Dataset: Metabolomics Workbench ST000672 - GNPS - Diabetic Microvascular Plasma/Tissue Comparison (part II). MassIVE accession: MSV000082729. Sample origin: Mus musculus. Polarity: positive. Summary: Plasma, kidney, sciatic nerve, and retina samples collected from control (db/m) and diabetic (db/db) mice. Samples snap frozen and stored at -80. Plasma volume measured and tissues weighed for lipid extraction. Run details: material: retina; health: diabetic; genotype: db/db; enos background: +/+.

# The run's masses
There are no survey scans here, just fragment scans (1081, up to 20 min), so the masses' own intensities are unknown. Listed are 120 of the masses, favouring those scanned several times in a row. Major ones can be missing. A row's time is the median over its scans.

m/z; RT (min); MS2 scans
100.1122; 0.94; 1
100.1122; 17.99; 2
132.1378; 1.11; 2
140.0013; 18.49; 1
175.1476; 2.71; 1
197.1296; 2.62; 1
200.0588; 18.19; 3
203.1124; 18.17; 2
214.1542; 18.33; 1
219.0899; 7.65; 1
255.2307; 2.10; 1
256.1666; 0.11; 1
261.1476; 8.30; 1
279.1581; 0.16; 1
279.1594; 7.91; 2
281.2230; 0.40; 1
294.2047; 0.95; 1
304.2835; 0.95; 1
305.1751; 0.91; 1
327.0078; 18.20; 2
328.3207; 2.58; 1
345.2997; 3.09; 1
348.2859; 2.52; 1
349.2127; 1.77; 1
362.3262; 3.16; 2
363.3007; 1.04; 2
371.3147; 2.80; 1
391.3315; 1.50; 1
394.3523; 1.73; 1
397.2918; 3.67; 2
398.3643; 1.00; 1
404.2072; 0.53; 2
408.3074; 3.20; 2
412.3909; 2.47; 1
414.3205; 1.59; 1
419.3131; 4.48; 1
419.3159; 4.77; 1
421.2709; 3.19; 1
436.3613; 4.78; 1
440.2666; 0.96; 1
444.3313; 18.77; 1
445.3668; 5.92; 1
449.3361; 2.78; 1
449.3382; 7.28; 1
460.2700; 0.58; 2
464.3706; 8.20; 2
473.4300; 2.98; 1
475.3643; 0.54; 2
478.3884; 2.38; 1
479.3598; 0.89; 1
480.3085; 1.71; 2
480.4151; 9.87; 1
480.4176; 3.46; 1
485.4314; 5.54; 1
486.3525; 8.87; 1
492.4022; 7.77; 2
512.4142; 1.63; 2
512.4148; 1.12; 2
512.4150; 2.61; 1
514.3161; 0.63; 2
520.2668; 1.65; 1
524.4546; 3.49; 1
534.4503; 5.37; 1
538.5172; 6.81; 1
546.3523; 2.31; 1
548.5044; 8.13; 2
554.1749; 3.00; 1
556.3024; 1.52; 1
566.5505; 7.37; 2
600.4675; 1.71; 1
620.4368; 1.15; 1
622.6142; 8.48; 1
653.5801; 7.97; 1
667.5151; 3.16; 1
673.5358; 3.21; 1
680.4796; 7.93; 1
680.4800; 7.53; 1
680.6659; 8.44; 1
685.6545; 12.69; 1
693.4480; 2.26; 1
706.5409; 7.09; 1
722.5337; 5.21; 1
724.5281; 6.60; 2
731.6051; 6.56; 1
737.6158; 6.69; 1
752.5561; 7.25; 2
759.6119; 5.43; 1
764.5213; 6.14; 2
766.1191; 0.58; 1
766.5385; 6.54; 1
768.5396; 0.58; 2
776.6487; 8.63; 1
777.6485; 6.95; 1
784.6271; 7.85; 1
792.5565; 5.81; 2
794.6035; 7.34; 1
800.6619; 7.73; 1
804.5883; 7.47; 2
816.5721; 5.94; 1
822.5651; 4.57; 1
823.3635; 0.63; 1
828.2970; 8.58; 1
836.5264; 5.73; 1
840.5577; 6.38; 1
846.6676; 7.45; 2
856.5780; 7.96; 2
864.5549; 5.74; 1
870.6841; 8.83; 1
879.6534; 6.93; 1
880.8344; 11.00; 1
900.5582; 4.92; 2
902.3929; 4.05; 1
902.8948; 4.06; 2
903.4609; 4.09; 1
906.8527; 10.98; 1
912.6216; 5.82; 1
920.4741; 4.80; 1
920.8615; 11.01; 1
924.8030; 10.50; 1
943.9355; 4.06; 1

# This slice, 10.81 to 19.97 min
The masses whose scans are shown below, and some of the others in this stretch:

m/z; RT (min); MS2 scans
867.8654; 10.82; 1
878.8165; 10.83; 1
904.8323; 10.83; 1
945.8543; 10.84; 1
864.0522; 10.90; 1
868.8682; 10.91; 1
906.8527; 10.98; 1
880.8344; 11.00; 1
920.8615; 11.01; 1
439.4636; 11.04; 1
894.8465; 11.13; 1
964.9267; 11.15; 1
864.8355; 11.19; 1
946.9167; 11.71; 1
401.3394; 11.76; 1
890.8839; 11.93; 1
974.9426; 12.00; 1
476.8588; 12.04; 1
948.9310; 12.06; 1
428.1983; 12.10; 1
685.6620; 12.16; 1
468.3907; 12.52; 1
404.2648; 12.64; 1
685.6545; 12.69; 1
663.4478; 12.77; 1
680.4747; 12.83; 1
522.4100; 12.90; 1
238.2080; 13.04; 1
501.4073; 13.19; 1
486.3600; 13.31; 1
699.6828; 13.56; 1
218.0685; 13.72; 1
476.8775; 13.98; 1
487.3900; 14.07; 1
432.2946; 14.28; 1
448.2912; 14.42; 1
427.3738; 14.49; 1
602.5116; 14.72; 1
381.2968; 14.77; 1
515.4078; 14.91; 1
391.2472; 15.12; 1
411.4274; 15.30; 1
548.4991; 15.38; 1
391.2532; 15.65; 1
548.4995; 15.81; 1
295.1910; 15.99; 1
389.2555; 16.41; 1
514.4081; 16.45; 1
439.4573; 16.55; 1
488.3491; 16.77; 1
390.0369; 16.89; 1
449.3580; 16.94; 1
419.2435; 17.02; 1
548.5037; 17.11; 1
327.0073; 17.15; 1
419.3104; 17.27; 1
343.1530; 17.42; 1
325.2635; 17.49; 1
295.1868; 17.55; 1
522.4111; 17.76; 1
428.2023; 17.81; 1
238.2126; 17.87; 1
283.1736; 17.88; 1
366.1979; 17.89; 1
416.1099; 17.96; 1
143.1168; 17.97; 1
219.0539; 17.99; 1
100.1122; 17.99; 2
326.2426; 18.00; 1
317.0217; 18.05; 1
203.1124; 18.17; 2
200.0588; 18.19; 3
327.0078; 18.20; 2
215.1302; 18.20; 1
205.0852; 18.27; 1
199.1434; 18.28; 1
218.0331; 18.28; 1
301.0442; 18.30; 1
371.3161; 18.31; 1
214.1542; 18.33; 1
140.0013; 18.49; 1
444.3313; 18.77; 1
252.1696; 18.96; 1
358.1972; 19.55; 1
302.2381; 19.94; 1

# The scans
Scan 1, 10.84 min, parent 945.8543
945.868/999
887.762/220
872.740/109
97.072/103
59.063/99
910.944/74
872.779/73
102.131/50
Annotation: Tentative composition C59H113N2O6+. This ion alone may not settle the call.

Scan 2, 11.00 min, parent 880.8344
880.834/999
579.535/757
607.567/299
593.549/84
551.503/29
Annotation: triacylglycerol; TG 52:0; C55H106O6; [M+NH4]+. Only the total of carbons and double bonds is known.
Assigned peaks: 579.535 = C37H71O4+; 593.549 = C38H73O4+; 607.567 = C39H75O4+; 880.834 = C55H110NO6+ precursor

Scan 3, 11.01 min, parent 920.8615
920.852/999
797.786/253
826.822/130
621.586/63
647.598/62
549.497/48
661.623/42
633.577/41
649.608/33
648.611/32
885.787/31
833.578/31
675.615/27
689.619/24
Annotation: Precursor ion composition C58H114NO6+; no structure assigned.
Assigned peaks: 647.598 = C42H79O4+; 675.615 = C43H81NO4+•; 826.822 = C52H108NO5+ loss of C6H6O

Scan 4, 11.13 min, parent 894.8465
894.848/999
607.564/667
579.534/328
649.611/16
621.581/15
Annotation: Level 3: TG 53:0 | C56H108O6 | [M+NH4]+. Only the total of carbons and double bonds is known.
Assigned peaks: 579.534 = C37H71O4+; 607.564 = C39H75O4+; 894.848 = C56H112NO6+ precursor

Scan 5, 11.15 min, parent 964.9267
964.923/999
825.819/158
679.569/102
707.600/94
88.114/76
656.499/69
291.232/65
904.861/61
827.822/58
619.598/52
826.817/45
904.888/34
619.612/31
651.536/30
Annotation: Tentative composition C61H122NO6+.

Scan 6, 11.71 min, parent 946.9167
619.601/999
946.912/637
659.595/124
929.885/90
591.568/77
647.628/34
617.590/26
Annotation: Likely formula C61H116O5 ([M+NH4]+, ion C61H120NO5+). (p = 1.00). Likely class: Glycerolipids.
Assigned peaks: 591.568 = C39H75O3+; 619.601 = C41H79O3+; 929.885 = C61H117O5+ loss of NH3; 946.912 = C61H120NO5+ precursor

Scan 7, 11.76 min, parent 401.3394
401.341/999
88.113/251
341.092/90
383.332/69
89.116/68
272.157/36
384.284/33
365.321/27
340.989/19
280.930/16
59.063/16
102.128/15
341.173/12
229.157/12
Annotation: Fragments with one fitting formula: 102.128 C6H16N+, 88.113 C5H14N+.

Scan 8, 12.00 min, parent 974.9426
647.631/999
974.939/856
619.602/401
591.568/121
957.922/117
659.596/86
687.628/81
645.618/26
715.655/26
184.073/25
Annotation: [M+NH4]+ of C63H120O5. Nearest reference: TG O-60:2; the fit is partial.
Assigned peaks: 591.568 = C39H75O3+; 619.602 = C41H79O3+; 645.618 = C43H81O3+; 647.631 = C43H83O3+; 957.922 = C63H121O5+ loss of NH3; 974.939 = C63H124NO5+ precursor

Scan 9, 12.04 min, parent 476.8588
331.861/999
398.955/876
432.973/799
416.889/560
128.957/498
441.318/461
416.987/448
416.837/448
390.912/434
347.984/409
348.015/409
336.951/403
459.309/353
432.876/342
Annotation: Reads as inorganic or metal-containing ion. (p = 0.65)

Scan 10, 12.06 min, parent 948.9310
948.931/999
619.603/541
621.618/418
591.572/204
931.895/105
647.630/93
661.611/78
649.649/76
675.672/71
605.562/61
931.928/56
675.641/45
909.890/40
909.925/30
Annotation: Tentative composition C61H122NO5+.
Assigned peaks: 591.572 = C39H75O3+; 619.603 = C41H79O3+; 621.618 = C41H81O3+; 647.630 = C43H83O3+; 649.649 = C43H85O3+; 909.925 = C59H121O5+ loss of C2HN; 948.931 = C61H122NO5+ precursor

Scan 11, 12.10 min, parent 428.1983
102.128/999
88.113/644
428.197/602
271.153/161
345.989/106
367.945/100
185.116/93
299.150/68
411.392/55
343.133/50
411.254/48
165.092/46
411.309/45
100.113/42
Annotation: Fragments with one fitting formula: 102.128 C6H16N+, 88.113 C5H14N+. Candidate ion formulas, none certain: C23H27FN3O4+, score 0.09.

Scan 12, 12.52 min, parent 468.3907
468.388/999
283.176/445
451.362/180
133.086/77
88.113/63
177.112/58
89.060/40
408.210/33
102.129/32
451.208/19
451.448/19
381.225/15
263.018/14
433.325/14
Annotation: Tentatively Hexaethylene glycol monododecyl ether, CCCCCCCCCCCCOCCOCCOCCOCCOCCOCCO or a related isomer (C24H50O7, [M+NH4]+). (p = 0.51).
Assigned peaks: 283.176 = C12H27O7+ loss of C12H27N; 451.362 = C24H51O7+ loss of NH3; 468.388 = C24H54NO7+ precursor
Candidates for C24H50O7 [M+NH4]+, with the chance of each: Hexaethylene glycol monododecyl ether, CCCCCCCCCCCCOCCOCCOCCOCCOCCOCCO: 0.27; CCCCCCCCCCC(C)OCCOCCOCCOCCOCCOCCO (in silico): 0.04; CCCCCCCC(CCCC)OCCOCCOCCOCCOCCOCCO: 0.03; something else: 0.66

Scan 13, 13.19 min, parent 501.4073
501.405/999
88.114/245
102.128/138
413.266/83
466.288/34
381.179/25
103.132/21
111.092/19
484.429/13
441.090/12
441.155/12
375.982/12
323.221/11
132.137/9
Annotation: Fragments with one fitting formula: 111.092 C6H11N2+, 102.128 C6H16N+.

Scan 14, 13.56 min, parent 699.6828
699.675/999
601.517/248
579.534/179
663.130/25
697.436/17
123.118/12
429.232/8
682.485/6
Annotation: Reads as inorganic or metal-containing ion. (p = 0.80)

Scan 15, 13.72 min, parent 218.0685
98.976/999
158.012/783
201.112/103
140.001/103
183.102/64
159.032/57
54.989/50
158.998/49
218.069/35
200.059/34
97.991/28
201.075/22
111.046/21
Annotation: Likely calcium adduct ion: CaC7H16NO4+. (p = 0.62)

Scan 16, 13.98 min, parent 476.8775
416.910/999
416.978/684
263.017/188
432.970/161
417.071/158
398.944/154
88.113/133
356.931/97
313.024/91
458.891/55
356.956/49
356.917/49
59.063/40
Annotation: Reads as inorganic or metal-containing ion. (p = 0.65)

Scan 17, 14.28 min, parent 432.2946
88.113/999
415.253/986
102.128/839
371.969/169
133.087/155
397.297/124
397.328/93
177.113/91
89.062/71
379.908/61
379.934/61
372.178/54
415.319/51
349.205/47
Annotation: Fragments with one fitting formula: 133.087 C6H13O3+, 102.128 C6H16N+. Possible markers: 133.087 (polyethylene glycol unit).

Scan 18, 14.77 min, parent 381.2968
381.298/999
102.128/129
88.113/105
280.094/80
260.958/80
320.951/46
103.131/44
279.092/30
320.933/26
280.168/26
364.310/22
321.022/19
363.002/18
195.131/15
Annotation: Fragments with one fitting formula: 102.128 C6H16N+, 88.113 C5H14N+.

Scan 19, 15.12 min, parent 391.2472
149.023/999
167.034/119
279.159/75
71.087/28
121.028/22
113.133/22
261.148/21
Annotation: Candidate ion formulas, none certain: C23H35O5+, score 0.84. The first would be C23H34O5 as [M+H]+. Assuming C23H35O5+: fragments: 279.159 C16H23O4+, 167.034 C8H7O4+, 149.023 C8H5O3+.

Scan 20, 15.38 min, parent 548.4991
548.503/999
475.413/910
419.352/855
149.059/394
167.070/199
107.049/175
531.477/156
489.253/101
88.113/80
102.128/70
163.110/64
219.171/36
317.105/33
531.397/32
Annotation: Likely Irganox 1076, CCCCCCCCCCCCCCCCCCOC(=O)CCc1cc(C(C)(C)C)c(O)c(C(C)(C)C)c1 or a close isomer (C35H62O3, [M+NH4]+). (p = 0.86).
Assigned peaks: 107.049 = C7H7O+; 149.059 = C9H9O2+; 167.070 = C9H11O3+; 419.352 = C27H47O3+ loss of C8H19N; 475.413 = C31H55O3+ loss of C4H11N; 531.477 = C35H63O3+ loss of NH3; 548.503 = C35H66NO3+ precursor
Candidates for C35H62O3 [M+NH4]+, with the chance of each: Irganox 1076, CCCCCCCCCCCCCCCCCCOC(=O)CCc1cc(C(C)(C)C)c(O)c(C(C)(C)C)c1: 0.38; octadecyl 3-(2,3-ditert-butyl-4-hydroxyphenyl)propanoate, CCCCCCCCCCCCCCCCCCOC(=O)CCc1ccc(O)c(C(C)(C)C)c1C(C)(C)C: 0.03; something else: 0.59

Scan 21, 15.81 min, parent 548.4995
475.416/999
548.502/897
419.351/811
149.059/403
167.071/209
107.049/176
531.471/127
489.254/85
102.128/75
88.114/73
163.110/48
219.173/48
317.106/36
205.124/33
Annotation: Likely Irganox 1076, CCCCCCCCCCCCCCCCCCOC(=O)CCc1cc(C(C)(C)C)c(O)c(C(C)(C)C)c1 or a close isomer (C35H62O3, [M+NH4]+). (p = 0.86). Likely class: Fatty Acyls.
Assigned peaks: 107.049 = C7H7O+; 149.059 = C9H9O2+; 167.071 = C9H11O3+; 219.173 = C15H23O+; 419.351 = C27H47O3+ loss of C8H19N; 475.416 = C31H55O3+ loss of C4H11N; 548.502 = C35H66NO3+ precursor
Candidates for C35H62O3 [M+NH4]+, with the chance of each: Irganox 1076, CCCCCCCCCCCCCCCCCCOC(=O)CCc1cc(C(C)(C)C)c(O)c(C(C)(C)C)c1: 0.38; octadecyl 3-(2,3-ditert-butyl-4-hydroxyphenyl)propanoate, CCCCCCCCCCCCCCCCCCOC(=O)CCc1ccc(O)c(C(C)(C)C)c1C(C)(C)C: 0.03; something else: 0.59

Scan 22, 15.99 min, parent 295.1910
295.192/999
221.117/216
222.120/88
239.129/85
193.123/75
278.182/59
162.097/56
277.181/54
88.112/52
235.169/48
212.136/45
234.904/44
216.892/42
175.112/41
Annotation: Tentative composition C17H27O4+.

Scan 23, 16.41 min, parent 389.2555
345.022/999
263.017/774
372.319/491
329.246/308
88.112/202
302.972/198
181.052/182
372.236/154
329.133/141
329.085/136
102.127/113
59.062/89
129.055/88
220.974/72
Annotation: Fragments with one fitting formula: 129.055 C6H9O3+, 102.127 C6H16N+, 88.112 C5H14N+.

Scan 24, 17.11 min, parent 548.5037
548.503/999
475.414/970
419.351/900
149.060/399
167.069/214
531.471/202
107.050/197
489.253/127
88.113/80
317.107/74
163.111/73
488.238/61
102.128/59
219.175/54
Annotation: Likely Irganox 1076, CCCCCCCCCCCCCCCCCCOC(=O)CCc1cc(C(C)(C)C)c(O)c(C(C)(C)C)c1 or a close isomer (C35H62O3, [M+NH4]+). (p = 0.85).
Assigned peaks: 107.050 = C7H7O+; 149.060 = C9H9O2+; 163.111 = C11H15O+; 219.175 = C15H23O+; 419.351 = C27H47O3+ loss of C8H19N; 475.414 = C31H55O3+ loss of C4H11N; 548.503 = C35H66NO3+ precursor
Candidates for C35H62O3 [M+NH4]+, with the chance of each: Irganox 1076, CCCCCCCCCCCCCCCCCCOC(=O)CCc1cc(C(C)(C)C)c(O)c(C(C)(C)C)c1: 0.38; octadecyl 3-(2,3-ditert-butyl-4-hydroxyphenyl)propanoate, CCCCCCCCCCCCCCCCCCOC(=O)CCc1ccc(O)c(C(C)(C)C)c1C(C)(C)C: 0.03; something else: 0.59

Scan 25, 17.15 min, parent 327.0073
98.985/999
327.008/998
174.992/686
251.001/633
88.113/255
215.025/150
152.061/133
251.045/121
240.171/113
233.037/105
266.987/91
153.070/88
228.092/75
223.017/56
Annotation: Tentative composition C9H19Cl3O4P+. This spectrum alone may not be enough to confirm it.

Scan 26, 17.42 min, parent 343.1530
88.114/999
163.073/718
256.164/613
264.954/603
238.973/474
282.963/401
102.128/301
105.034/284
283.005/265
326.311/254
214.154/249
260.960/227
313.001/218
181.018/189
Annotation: Fragments with one fitting formula: 102.128 C6H16N+.

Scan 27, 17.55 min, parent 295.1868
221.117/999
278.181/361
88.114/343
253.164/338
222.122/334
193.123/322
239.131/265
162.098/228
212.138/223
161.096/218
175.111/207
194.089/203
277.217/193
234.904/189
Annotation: Not annotated.

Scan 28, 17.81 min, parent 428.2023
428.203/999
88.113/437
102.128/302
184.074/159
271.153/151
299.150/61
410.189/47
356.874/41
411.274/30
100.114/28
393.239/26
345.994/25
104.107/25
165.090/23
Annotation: Fragments with one fitting formula: 104.107 C5H14NO+, 102.128 C6H16N+.

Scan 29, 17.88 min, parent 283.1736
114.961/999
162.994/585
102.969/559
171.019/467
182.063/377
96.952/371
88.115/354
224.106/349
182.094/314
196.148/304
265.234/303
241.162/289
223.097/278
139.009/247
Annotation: Precursor loses C2H2O to 241.162.

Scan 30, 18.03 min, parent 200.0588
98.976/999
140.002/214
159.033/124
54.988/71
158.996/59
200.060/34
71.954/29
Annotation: Likely calcium adduct ion: CaC7H14NO3+. (p = 0.58)

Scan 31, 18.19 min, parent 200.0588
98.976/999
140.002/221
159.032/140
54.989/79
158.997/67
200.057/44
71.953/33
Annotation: Likely calcium adduct ion: CaC7H14NO3+. (p = 0.58)

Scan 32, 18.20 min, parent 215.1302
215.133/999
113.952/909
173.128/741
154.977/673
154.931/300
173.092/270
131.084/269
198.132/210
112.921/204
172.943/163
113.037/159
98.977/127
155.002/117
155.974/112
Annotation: Unassigned.

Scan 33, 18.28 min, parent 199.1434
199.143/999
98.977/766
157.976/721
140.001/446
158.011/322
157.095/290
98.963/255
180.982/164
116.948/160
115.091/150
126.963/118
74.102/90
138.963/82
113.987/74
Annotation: Tentative composition C10H19N2O2+. This spectrum alone may not be enough to confirm it. Much of the strong signal is not assigned to this ion.

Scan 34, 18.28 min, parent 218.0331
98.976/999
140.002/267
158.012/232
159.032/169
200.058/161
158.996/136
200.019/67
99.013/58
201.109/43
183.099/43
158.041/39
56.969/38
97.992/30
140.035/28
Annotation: Likely calcium adduct ion: CaC6H12NO5+. (p = 0.62)

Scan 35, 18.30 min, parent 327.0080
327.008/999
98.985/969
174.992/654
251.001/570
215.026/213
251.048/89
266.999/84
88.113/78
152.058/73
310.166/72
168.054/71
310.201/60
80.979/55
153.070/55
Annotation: Likely formula C9H18Cl3O4P ([M+H]+, ion C9H19Cl3O4P+).

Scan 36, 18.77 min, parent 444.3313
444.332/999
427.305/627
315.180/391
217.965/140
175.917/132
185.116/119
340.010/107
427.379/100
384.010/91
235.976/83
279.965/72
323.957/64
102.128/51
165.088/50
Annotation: Likely formula C24H42O6 ([M+NH4]+, ion C24H46NO6+). (p = 0.92).
Assigned peaks: 315.180 = C16H27O6+ loss of C8H19N; 427.305 = C24H43O6+ loss of NH3; 444.332 = C24H46NO6+ precursor
Candidates for C24H42O6 [M+NH4]+, with the chance of each: CC(C)(C)CC(C)(C)c1ccc(OCCOCCOCCOCCOCCO)cc1: 0.52; something else: 0.48

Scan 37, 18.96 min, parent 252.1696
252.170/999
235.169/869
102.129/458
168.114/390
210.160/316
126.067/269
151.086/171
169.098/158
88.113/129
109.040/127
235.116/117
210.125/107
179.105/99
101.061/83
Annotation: Precursor loses C2H2O to 210.160. Fragments with one fitting formula: 109.040 C5H5N2O+, 102.129 C6H16N+, 101.061 C5H9O2+, 88.113 C5H14N+. Candidate ion formulas, none certain: C13H22N3O2+, score 0.24.

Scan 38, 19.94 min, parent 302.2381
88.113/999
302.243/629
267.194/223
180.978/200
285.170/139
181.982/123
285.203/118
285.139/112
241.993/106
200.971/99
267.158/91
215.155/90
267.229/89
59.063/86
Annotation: Unassigned.

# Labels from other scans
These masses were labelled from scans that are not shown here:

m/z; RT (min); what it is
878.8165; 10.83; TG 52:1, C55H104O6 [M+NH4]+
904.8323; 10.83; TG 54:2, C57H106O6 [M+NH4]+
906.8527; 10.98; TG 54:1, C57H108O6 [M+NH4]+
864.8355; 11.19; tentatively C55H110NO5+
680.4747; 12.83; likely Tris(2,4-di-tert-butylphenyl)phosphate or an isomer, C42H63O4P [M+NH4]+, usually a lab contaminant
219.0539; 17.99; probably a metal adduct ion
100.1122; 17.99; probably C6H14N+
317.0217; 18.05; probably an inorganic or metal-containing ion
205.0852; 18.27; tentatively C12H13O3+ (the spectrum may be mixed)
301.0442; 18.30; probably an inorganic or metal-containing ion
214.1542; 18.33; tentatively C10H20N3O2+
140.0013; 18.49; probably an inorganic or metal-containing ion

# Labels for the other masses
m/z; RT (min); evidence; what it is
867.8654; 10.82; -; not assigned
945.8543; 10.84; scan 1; tentatively C59H113N2O6+
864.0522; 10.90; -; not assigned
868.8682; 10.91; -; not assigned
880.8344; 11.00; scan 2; TG 52:0, C55H106O6 [M+NH4]+
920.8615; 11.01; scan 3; C58H114NO6+
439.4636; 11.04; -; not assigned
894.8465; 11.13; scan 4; TG 53:0, C56H108O6 [M+NH4]+
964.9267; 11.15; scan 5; tentatively C61H122NO6+
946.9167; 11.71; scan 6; probably C61H116O5 [M+NH4]+
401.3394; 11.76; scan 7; not assigned
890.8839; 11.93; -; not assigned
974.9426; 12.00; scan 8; tentatively TG O-60:2 or an isomer, C63H120O5 [M+NH4]+
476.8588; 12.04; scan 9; probably an inorganic or metal-containing ion
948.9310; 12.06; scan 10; tentatively C61H122NO5+
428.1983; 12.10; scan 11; not assigned
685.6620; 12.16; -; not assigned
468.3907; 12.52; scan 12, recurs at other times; tentatively Hexaethylene glycol monododecyl ether or an isomer, C24H50O7 [M+NH4]+, usually a lab contaminant (perhaps background, or a peak's tail)
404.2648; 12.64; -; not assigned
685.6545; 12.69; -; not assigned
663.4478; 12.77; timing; probably [M+H]+ of the molecule that gives 680.4747 (likely Tris(2,4-di-tert-butylphenyl)phosphate or an isomer), usually a lab contaminant
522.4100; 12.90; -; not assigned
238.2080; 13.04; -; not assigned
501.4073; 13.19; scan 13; not assigned
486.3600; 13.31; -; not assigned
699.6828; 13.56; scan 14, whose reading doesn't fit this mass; not assigned
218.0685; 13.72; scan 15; probably a calcium adduct ion
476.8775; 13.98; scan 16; probably an inorganic or metal-containing ion
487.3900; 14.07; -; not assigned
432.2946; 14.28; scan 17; not assigned
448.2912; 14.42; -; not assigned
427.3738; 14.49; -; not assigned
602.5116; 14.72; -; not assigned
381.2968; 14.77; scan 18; not assigned
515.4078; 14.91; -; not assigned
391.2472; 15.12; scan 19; not assigned
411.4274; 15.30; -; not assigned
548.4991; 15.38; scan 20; likely Irganox 1076 or an isomer, C35H62O3 [M+NH4]+, usually a lab contaminant
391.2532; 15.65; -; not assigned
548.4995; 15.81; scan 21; likely Irganox 1076 or an isomer, C35H62O3 [M+NH4]+, usually a lab contaminant
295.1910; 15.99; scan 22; tentatively C17H27O4+
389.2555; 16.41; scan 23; not assigned
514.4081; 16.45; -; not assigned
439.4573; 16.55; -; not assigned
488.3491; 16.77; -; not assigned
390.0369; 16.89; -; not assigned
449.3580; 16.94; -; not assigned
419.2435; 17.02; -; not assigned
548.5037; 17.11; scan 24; likely Irganox 1076 or an isomer, C35H62O3 [M+NH4]+, usually a lab contaminant
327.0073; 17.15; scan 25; tentatively C9H19Cl3O4P+
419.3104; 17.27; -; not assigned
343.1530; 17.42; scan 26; not assigned
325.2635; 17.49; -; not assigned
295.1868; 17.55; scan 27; not assigned
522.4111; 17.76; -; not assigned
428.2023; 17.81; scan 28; not assigned
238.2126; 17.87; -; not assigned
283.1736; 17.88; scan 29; not assigned
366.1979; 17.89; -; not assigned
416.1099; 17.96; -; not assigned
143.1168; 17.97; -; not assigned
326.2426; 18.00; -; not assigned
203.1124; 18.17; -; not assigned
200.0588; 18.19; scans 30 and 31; probably a calcium adduct ion
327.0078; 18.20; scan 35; probably C9H18Cl3O4P [M+H]+
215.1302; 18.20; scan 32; not assigned
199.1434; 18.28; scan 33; tentatively C10H19N2O2+ (the spectrum may be mixed)
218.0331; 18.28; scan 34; probably a calcium adduct ion
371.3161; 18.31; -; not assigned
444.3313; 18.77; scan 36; probably C24H42O6 [M+NH4]+
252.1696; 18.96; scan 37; not assigned
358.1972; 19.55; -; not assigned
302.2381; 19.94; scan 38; not assigned

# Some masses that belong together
- At 12.83 min, 2 masses probably come from one molecule, likely Tris(2,4-di-tert-butylphenyl)phosphate or an isomer (C42H63O4P), usually a lab contaminant: 680.4747 [M+NH4]+ and 663.4478 [M+H]+.